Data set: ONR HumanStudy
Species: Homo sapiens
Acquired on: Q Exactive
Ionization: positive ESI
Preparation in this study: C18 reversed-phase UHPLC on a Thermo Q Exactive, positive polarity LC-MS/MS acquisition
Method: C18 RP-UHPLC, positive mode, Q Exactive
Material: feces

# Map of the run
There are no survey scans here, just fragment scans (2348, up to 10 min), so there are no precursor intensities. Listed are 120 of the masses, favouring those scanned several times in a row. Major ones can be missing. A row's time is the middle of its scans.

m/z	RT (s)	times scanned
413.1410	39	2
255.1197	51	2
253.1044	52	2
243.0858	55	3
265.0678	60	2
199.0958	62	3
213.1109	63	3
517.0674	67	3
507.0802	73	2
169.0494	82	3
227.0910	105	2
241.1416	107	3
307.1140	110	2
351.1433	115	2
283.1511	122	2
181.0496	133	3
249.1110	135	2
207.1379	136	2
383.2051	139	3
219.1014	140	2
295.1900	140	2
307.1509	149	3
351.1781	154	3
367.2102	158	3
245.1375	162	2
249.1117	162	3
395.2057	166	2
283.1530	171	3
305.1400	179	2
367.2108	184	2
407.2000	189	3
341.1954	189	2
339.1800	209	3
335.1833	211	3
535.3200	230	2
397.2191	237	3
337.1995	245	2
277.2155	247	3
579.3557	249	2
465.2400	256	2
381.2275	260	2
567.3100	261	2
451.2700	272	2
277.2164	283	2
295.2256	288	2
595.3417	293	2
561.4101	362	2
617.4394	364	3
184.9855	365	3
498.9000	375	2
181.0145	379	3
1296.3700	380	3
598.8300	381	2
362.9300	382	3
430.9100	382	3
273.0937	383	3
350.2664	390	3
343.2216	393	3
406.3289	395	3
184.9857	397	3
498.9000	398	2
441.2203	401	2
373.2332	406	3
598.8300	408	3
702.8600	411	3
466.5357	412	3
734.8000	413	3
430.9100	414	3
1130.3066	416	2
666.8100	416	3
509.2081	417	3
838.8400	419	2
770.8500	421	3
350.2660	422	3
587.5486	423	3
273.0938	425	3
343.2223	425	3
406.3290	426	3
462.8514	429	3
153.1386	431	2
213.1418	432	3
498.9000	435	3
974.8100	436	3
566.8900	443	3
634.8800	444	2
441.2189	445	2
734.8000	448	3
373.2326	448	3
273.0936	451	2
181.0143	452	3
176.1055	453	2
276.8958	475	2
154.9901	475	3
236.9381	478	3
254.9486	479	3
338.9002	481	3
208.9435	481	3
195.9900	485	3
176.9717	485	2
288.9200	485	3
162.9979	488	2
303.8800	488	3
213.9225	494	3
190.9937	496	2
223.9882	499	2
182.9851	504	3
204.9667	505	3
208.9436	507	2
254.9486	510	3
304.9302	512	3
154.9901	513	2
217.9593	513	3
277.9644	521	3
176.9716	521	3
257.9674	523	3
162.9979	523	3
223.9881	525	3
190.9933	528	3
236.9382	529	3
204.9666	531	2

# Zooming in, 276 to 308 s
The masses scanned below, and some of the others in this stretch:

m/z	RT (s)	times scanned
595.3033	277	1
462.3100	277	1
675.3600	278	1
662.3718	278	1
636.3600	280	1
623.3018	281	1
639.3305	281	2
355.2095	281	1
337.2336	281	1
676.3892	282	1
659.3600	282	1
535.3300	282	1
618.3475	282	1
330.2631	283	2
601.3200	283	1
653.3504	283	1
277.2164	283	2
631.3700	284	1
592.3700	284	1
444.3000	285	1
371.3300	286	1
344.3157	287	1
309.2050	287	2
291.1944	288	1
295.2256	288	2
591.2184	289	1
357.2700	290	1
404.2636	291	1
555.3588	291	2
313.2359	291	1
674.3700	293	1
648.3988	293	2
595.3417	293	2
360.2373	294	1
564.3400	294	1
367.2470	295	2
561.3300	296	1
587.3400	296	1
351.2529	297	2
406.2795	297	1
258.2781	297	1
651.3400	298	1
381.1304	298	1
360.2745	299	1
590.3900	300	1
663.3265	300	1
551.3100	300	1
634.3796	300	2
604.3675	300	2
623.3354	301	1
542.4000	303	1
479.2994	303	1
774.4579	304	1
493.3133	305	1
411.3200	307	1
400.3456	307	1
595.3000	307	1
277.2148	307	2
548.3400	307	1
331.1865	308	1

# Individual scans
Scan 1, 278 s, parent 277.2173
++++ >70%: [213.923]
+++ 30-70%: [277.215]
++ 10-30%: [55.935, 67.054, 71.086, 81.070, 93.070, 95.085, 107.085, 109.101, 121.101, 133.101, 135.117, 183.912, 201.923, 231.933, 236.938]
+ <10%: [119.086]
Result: Ion formula probably C18H29O2+. A better scan would help confirm this. Much of the strong signal is not assigned to this ion.

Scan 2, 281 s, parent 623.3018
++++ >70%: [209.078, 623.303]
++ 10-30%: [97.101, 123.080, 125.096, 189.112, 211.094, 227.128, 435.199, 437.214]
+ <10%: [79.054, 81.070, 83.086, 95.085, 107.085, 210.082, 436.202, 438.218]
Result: Ion formula probably C30H48NaO12+.
Peaks: 79.054: C6H7+; 81.070: C6H9+; 83.086: C6H11+; 95.085: C7H11+; 97.101: C7H13+; 107.085: C8H11+; 189.112: C9H17O4+; 209.078: C9H14NaO4+; 211.094: C9H16NaO4+; 623.303: precursor

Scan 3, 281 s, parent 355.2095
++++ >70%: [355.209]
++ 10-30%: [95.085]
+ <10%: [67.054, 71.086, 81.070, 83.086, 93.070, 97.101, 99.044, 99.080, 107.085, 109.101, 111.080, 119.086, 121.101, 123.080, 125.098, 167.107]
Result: Ion C19H31O6+, likely [M+H]+ of C19H30O6; structure open. A better scan would help confirm this.
Peaks: 67.054: C5H7+; 71.086: C5H11+; 81.070: C6H9+; 83.086: C6H11+; 93.070: C7H9+; 95.085: C7H11+; 97.101: C7H13+; 99.044: C5H7O2+; 99.080: C6H11O+; 107.085: C8H11+; 109.101: C8H13+; 111.080: C7H11O+; 119.086: C9H11+; 167.107: C10H15O2+; 355.209: precursor

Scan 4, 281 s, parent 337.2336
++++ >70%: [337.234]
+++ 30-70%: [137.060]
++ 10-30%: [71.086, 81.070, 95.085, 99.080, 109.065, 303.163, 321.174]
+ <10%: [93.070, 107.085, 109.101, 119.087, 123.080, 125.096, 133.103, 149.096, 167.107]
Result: Ion formula probably C20H33O4+. A better scan would help confirm this.
Peaks: 71.086: C5H11+; 81.070: C6H9+; 93.070: C7H9+; 95.085: C7H11+; 99.080: C6H11O+; 107.085: C8H11+; 109.065: C7H9O+; 109.101: C8H13+; 119.087: C9H11+; 137.060: C8H9O2+; 149.096: C10H13O+; 167.107: C10H15O2+; 337.234: precursor

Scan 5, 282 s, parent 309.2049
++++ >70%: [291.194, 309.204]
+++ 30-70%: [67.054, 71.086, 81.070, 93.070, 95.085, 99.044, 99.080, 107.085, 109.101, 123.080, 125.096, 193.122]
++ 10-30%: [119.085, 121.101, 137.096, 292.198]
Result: A weak lead: FA 18:4;O2, C18H28O4, [M+H]+.
Peaks: 67.054: C5H7+; 71.086: C5H11+; 81.070: C6H9+; 93.070: C7H9+; 95.085: C7H11+; 99.044: C5H7O2+; 99.080: C6H11O+; 107.085: C8H11+; 109.101: C8H13+; 119.085: C9H11+; 137.096: C9H13O+; 193.122: C12H17O2+; 291.194: C18H27O3+; 309.204: precursor

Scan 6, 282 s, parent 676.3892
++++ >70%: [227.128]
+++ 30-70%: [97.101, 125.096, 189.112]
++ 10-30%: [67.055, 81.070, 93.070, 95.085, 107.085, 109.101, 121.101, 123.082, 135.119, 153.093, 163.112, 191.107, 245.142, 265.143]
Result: Ion formula probably C33H58NO13+. A better scan would help confirm this.
Peaks: 67.055: C5H7+; 81.070: C6H9+; 93.070: C7H9+; 95.085: C7H11+; 97.101: C7H13+; 107.085: C8H11+; 109.101: C8H13+; 163.112: C11H15O+; 189.112: C9H17O4+; 191.107: C12H15O2+; 227.128: C12H19O4+; 265.143: C15H21O4+

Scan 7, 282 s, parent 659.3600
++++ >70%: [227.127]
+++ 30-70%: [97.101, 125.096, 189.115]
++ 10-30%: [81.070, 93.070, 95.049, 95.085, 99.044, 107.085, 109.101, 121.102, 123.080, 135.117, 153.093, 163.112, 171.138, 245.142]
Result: Fragments with one fitting formula: 97.101 C7H13+.

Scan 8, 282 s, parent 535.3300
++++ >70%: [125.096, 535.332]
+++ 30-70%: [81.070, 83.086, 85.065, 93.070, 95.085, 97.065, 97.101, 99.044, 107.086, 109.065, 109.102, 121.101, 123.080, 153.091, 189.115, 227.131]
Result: Fragments with one fitting formula: 109.102 C8H13+, 97.101 C7H13+, 83.086 C6H11+.

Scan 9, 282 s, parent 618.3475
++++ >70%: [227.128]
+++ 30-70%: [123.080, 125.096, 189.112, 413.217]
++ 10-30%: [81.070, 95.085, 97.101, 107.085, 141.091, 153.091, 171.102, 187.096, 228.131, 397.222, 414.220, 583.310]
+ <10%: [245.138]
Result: Ion formula probably C30H52NO12+. Another ion of the same compound would help confirm this.
Peaks: 81.070: C6H9+; 95.085: C7H11+; 97.101: C7H13+; 107.085: C8H11+; 141.091: C8H13O2+; 153.091: C9H13O2+; 171.102: C9H15O3+; 187.096: C9H15O4+; 189.112: C9H17O4+; 227.128: C12H19O4+; 245.138: C12H21O5+; 397.222: C21H33O7+; 413.217: C21H33O8+; 583.310: C30H47O11+

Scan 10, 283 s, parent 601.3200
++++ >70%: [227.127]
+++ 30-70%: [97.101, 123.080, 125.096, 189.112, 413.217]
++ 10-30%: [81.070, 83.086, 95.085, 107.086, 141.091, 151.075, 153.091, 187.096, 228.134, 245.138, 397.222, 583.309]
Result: Ion C30H49O12+, likely [M+H]+ of C30H48O12; structure open. A better scan would help confirm this.
Peaks: 81.070: C6H9+; 83.086: C6H11+; 95.085: C7H11+; 97.101: C7H13+; 107.086: C8H11+; 141.091: C8H13O2+; 151.075: C9H11O2+; 153.091: C9H13O2+; 187.096: C9H15O4+; 189.112: C9H17O4+; 227.127: C12H19O4+; 245.138: C12H21O5+; 397.222: C21H33O7+; 413.217: C21H33O8+; 583.309: C30H47O11+

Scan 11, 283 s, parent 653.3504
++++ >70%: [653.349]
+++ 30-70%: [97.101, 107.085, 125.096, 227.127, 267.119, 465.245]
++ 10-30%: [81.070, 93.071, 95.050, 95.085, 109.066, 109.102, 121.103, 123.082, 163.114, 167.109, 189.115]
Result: Ion C32H54NaO12+, likely [M+Na]+ of C32H54O12; structure open. Another ion of the same compound would help confirm this.
Peaks: 81.070: C6H9+; 93.071: C7H9+; 95.050: C6H7O+; 95.085: C7H11+; 97.101: C7H13+; 107.085: C8H11+; 109.066: C7H9O+; 109.102: C8H13+; 653.349: precursor

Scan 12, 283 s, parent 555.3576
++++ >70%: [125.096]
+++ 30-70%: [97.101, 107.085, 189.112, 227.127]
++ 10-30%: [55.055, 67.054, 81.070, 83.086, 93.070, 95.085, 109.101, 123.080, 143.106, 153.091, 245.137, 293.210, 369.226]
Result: Ion formula probably C30H51O9+. Another ion of the same compound would help confirm this.
Peaks: 55.055: C4H7+; 67.054: C5H7+; 81.070: C6H9+; 83.086: C6H11+; 93.070: C7H9+; 95.085: C7H11+; 97.101: C7H13+; 107.085: C8H11+; 109.101: C8H13+; 143.106: C8H15O2+; 153.091: C9H13O2+; 189.112: C9H17O4+; 227.127: C12H19O4+; 245.137: C12H21O5+; 293.210: C18H29O3+; 369.226: C20H33O6+

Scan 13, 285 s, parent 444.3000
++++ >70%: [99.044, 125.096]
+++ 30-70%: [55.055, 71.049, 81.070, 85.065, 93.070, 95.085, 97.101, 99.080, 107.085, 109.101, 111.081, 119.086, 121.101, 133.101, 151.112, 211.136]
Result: Fragments with one fitting formula: 133.101 C10H13+, 119.086 C9H11+, 97.101 C7H13+, 55.055 C4H7+. Ranked ion formulas (unconfirmed): C29H38N3O+ 0.20.

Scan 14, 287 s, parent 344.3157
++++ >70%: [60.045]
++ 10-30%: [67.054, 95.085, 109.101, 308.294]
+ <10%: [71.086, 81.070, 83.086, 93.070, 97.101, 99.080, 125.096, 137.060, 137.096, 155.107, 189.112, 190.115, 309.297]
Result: Ion C20H42NO3+, likely [M+H]+ of C20H41NO3; structure open. A better scan would help confirm this.
Peaks: 60.045: C2H6NO+; 67.054: C5H7+; 71.086: C5H11+; 81.070: C6H9+; 83.086: C6H11+; 93.070: C7H9+; 95.085: C7H11+; 97.101: C7H13+; 99.080: C6H11O+; 109.101: C8H13+; 137.096: C9H13O+; 155.107: C9H15O2+; 308.294: C20H38NO+

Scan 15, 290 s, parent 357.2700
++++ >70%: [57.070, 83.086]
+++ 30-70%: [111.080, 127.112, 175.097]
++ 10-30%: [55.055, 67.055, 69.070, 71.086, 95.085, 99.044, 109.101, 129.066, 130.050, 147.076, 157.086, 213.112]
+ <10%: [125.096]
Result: Fragments with one fitting formula: 83.086 C6H11+, 71.086 C5H11+, 69.070 C5H9+, 67.055 C5H7+, 57.070 C4H9+, 55.055 C4H7+.

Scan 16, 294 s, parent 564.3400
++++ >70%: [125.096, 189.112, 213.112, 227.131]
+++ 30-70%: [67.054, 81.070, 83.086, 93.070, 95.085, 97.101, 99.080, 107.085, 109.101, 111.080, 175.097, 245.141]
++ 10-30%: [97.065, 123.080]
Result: Fragments with one fitting formula: 109.101 C8H13+, 97.101 C7H13+, 83.086 C6H11+, 67.054 C5H7+.

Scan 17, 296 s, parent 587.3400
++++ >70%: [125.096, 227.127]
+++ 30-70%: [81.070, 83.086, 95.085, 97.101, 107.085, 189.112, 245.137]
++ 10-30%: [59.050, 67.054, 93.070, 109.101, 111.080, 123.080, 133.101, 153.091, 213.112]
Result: The ion is C30H51O11+. Another ion of the same compound would help confirm this.
Peaks: 59.050: C3H7O+; 67.054: C5H7+; 81.070: C6H9+; 83.086: C6H11+; 93.070: C7H9+; 95.085: C7H11+; 97.101: C7H13+; 107.085: C8H11+; 109.101: C8H13+; 111.080: C7H11O+; 133.101: C10H13+; 153.091: C9H13O2+; 189.112: C9H17O4+; 213.112: C11H17O4+; 227.127: C12H19O4+; 245.137: C12H21O5+

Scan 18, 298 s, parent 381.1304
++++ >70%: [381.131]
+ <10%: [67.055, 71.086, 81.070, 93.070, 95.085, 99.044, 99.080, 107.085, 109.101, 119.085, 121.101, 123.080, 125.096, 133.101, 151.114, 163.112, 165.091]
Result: Ion C20H22NaO6+, likely [M+Na]+ of C20H22O6; structure open.
Possible structures for C20H22O6 [M+Na]+ (probability): pinoresinol, COc1cc(C2OCC3C(c4ccc(O)c(OC)c4)OCC23)ccc1O, p=0.28; not listed, p=0.72
Peaks: 67.055: C5H7+; 71.086: C5H11+; 81.070: C6H9+; 93.070: C7H9+; 95.085: C7H11+; 99.044: C5H7O2+; 99.080: C6H11O+; 107.085: C8H11+; 109.101: C8H13+; 119.085: C9H11+; 133.101: C10H13+; 163.112: C11H15O+; 165.091: C10H13O2+; 381.131: precursor

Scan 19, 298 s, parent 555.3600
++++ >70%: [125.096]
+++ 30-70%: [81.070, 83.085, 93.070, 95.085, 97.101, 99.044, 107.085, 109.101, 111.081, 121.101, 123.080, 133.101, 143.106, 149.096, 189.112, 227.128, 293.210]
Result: Fragments with one fitting formula: 97.101 C7H13+, 83.085 C6H11+.

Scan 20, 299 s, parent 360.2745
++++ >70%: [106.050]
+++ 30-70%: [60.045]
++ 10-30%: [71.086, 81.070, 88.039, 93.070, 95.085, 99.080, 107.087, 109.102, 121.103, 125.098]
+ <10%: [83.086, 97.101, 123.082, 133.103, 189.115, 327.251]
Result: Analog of FA 16:1 amide of serine; mass difference +18.0106, +H2O. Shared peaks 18, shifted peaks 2. That gives C19H38NO5+. The formula is firmer than the structure.
Peaks: 60.045: C2H6NO+; 71.086: C5H11+; 81.070: C6H9+; 83.086: C6H11+; 88.039: C3H6NO2+; 93.070: C7H9+; 95.085: C7H11+; 97.101: C7H13+; 99.080: C6H11O+; 106.050: C3H8NO3+; 107.087: C8H11+; 109.102: C8H13+

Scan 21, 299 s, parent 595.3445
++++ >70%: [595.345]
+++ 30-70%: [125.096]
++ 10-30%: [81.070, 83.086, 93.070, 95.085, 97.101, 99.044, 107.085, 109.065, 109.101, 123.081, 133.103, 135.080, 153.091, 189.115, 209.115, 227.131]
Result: Fragments with one fitting formula: 97.101 C7H13+, 83.086 C6H11+.

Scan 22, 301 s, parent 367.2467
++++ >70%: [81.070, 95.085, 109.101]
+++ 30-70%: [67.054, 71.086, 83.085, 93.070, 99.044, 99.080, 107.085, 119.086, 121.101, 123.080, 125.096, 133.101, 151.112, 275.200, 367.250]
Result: Ion formula probably C19H36NaO5+.
Peaks: 67.054: C5H7+; 71.086: C5H11+; 81.070: C6H9+; 83.085: C6H11+; 93.070: C7H9+; 95.085: C7H11+; 99.044: C5H7O2+; 99.080: C6H11O+; 107.085: C8H11+; 109.101: C8H13+; 119.086: C9H11+; 133.101: C10H13+; 151.112: C10H15O+; 367.250: precursor

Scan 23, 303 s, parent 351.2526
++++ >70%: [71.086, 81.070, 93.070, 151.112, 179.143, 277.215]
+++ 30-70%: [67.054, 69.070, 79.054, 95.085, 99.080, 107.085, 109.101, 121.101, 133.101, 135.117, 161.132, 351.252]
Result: The ion is C21H35O4+.
Peaks: 67.054: C5H7+; 69.070: C5H9+; 71.086: C5H11+; 79.054: C6H7+; 81.070: C6H9+; 93.070: C7H9+; 95.085: C7H11+; 99.080: C6H11O+; 107.085: C8H11+; 109.101: C8H13+; 133.101: C10H13+; 135.117: C10H15+; 151.112: C10H15O+; 161.132: C12H17+; 179.143: C12H19O+; 277.215: C18H29O2+; 351.252: precursor

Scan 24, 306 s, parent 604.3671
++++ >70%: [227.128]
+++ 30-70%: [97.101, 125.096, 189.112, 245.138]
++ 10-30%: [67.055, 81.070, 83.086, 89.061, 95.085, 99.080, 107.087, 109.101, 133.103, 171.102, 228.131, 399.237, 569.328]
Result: Ion formula probably C30H54NO11+.
Peaks: 67.055: C5H7+; 81.070: C6H9+; 83.086: C6H11+; 89.061: C4H9O2+; 95.085: C7H11+; 97.101: C7H13+; 99.080: C6H11O+; 107.087: C8H11+; 109.101: C8H13+; 171.102: C9H15O3+; 189.112: C9H17O4+; 227.128: C12H19O4+; 245.138: C12H21O5+; 399.237: C21H35O7+; 569.328: C30H49O10+

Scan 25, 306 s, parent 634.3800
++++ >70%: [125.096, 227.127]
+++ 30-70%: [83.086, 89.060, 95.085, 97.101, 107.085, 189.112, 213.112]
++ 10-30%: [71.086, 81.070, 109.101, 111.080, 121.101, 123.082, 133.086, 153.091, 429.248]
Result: Ion formula probably C31H56NO12+.
Peaks: 71.086: C5H11+; 81.070: C6H9+; 83.086: C6H11+; 89.060: C4H9O2+; 95.085: C7H11+; 97.101: C7H13+; 107.085: C8H11+; 109.101: C8H13+; 111.080: C7H11O+; 133.086: C6H13O3+; 153.091: C9H13O2+; 189.112: C9H17O4+; 213.112: C11H17O4+; 227.127: C12H19O4+; 429.248: C22H37O8+

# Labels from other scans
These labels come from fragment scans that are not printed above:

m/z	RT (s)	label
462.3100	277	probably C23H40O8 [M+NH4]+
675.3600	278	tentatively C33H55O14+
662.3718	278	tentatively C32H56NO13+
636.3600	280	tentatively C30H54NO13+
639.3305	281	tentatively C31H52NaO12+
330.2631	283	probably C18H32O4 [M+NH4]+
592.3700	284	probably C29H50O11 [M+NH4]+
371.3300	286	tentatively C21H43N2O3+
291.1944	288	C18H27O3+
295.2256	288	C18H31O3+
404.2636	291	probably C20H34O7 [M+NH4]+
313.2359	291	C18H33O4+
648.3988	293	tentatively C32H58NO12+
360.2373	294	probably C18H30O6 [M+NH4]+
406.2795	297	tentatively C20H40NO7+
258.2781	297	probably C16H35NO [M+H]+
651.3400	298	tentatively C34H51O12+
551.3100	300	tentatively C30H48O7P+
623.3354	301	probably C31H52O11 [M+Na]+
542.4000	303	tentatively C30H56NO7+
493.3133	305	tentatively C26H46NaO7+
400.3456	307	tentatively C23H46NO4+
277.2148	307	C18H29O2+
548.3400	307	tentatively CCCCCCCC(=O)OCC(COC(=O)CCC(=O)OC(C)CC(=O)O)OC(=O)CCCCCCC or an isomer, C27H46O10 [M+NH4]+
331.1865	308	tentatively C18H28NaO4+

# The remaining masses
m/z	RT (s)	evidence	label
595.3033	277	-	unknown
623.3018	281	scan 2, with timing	probably [M+Na]+ of the molecule that gives 601.3200 (C30H48O12)
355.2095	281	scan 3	probably C19H30O6 [M+H]+
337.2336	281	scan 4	tentatively C20H33O4+
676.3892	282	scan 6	tentatively C33H58NO13+
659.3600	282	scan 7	unknown
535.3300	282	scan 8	unknown
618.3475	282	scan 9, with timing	probably [M+NH4]+ of the molecule that gives 601.3200 (C30H48O12)
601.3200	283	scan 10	probably C30H48O12 [M+H]+
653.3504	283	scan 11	probably C32H54O12 [M+Na]+
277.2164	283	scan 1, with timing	probably [M+H-2H2O]+ of the molecule that gives 330.2631 (C18H32O4)
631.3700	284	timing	probably [M+H]+ of the molecule that gives 653.3504 (C32H54O12)
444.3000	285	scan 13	unknown
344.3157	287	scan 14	probably C20H41NO3 [M+H]+
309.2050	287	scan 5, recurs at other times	tentatively FA 18:4;O2, C18H28O4 [M+H]+ (perhaps background, or a peak's tail)
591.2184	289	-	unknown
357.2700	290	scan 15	unknown
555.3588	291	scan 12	tentatively C30H51O9+
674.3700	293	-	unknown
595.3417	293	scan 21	unknown
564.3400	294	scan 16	unknown
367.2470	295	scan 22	tentatively C19H36NaO5+
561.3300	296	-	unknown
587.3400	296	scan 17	probably C30H51O11+
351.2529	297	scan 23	C21H35O4+
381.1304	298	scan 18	probably C20H22O6 [M+Na]+
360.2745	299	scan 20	C19H38NO5+
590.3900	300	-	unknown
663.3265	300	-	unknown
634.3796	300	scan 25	tentatively C31H56NO12+
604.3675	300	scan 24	tentatively C30H54NO11+
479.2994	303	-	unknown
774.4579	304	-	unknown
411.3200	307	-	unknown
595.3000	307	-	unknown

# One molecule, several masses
- At 283 s, 2 masses probably come from one molecule, C18H32O4: 330.2631 [M+NH4]+ and 277.2164 [M+H-2H2O]+.
- At 283 s, 3 masses probably come from one molecule, C30H48O12: 601.3200 [M+H]+, 623.3018 [M+Na]+ and 618.3475 [M+NH4]+.
- At 283 s, 2 masses probably come from one molecule, C32H54O12: 653.3504 [M+Na]+ and 631.3700 [M+H]+.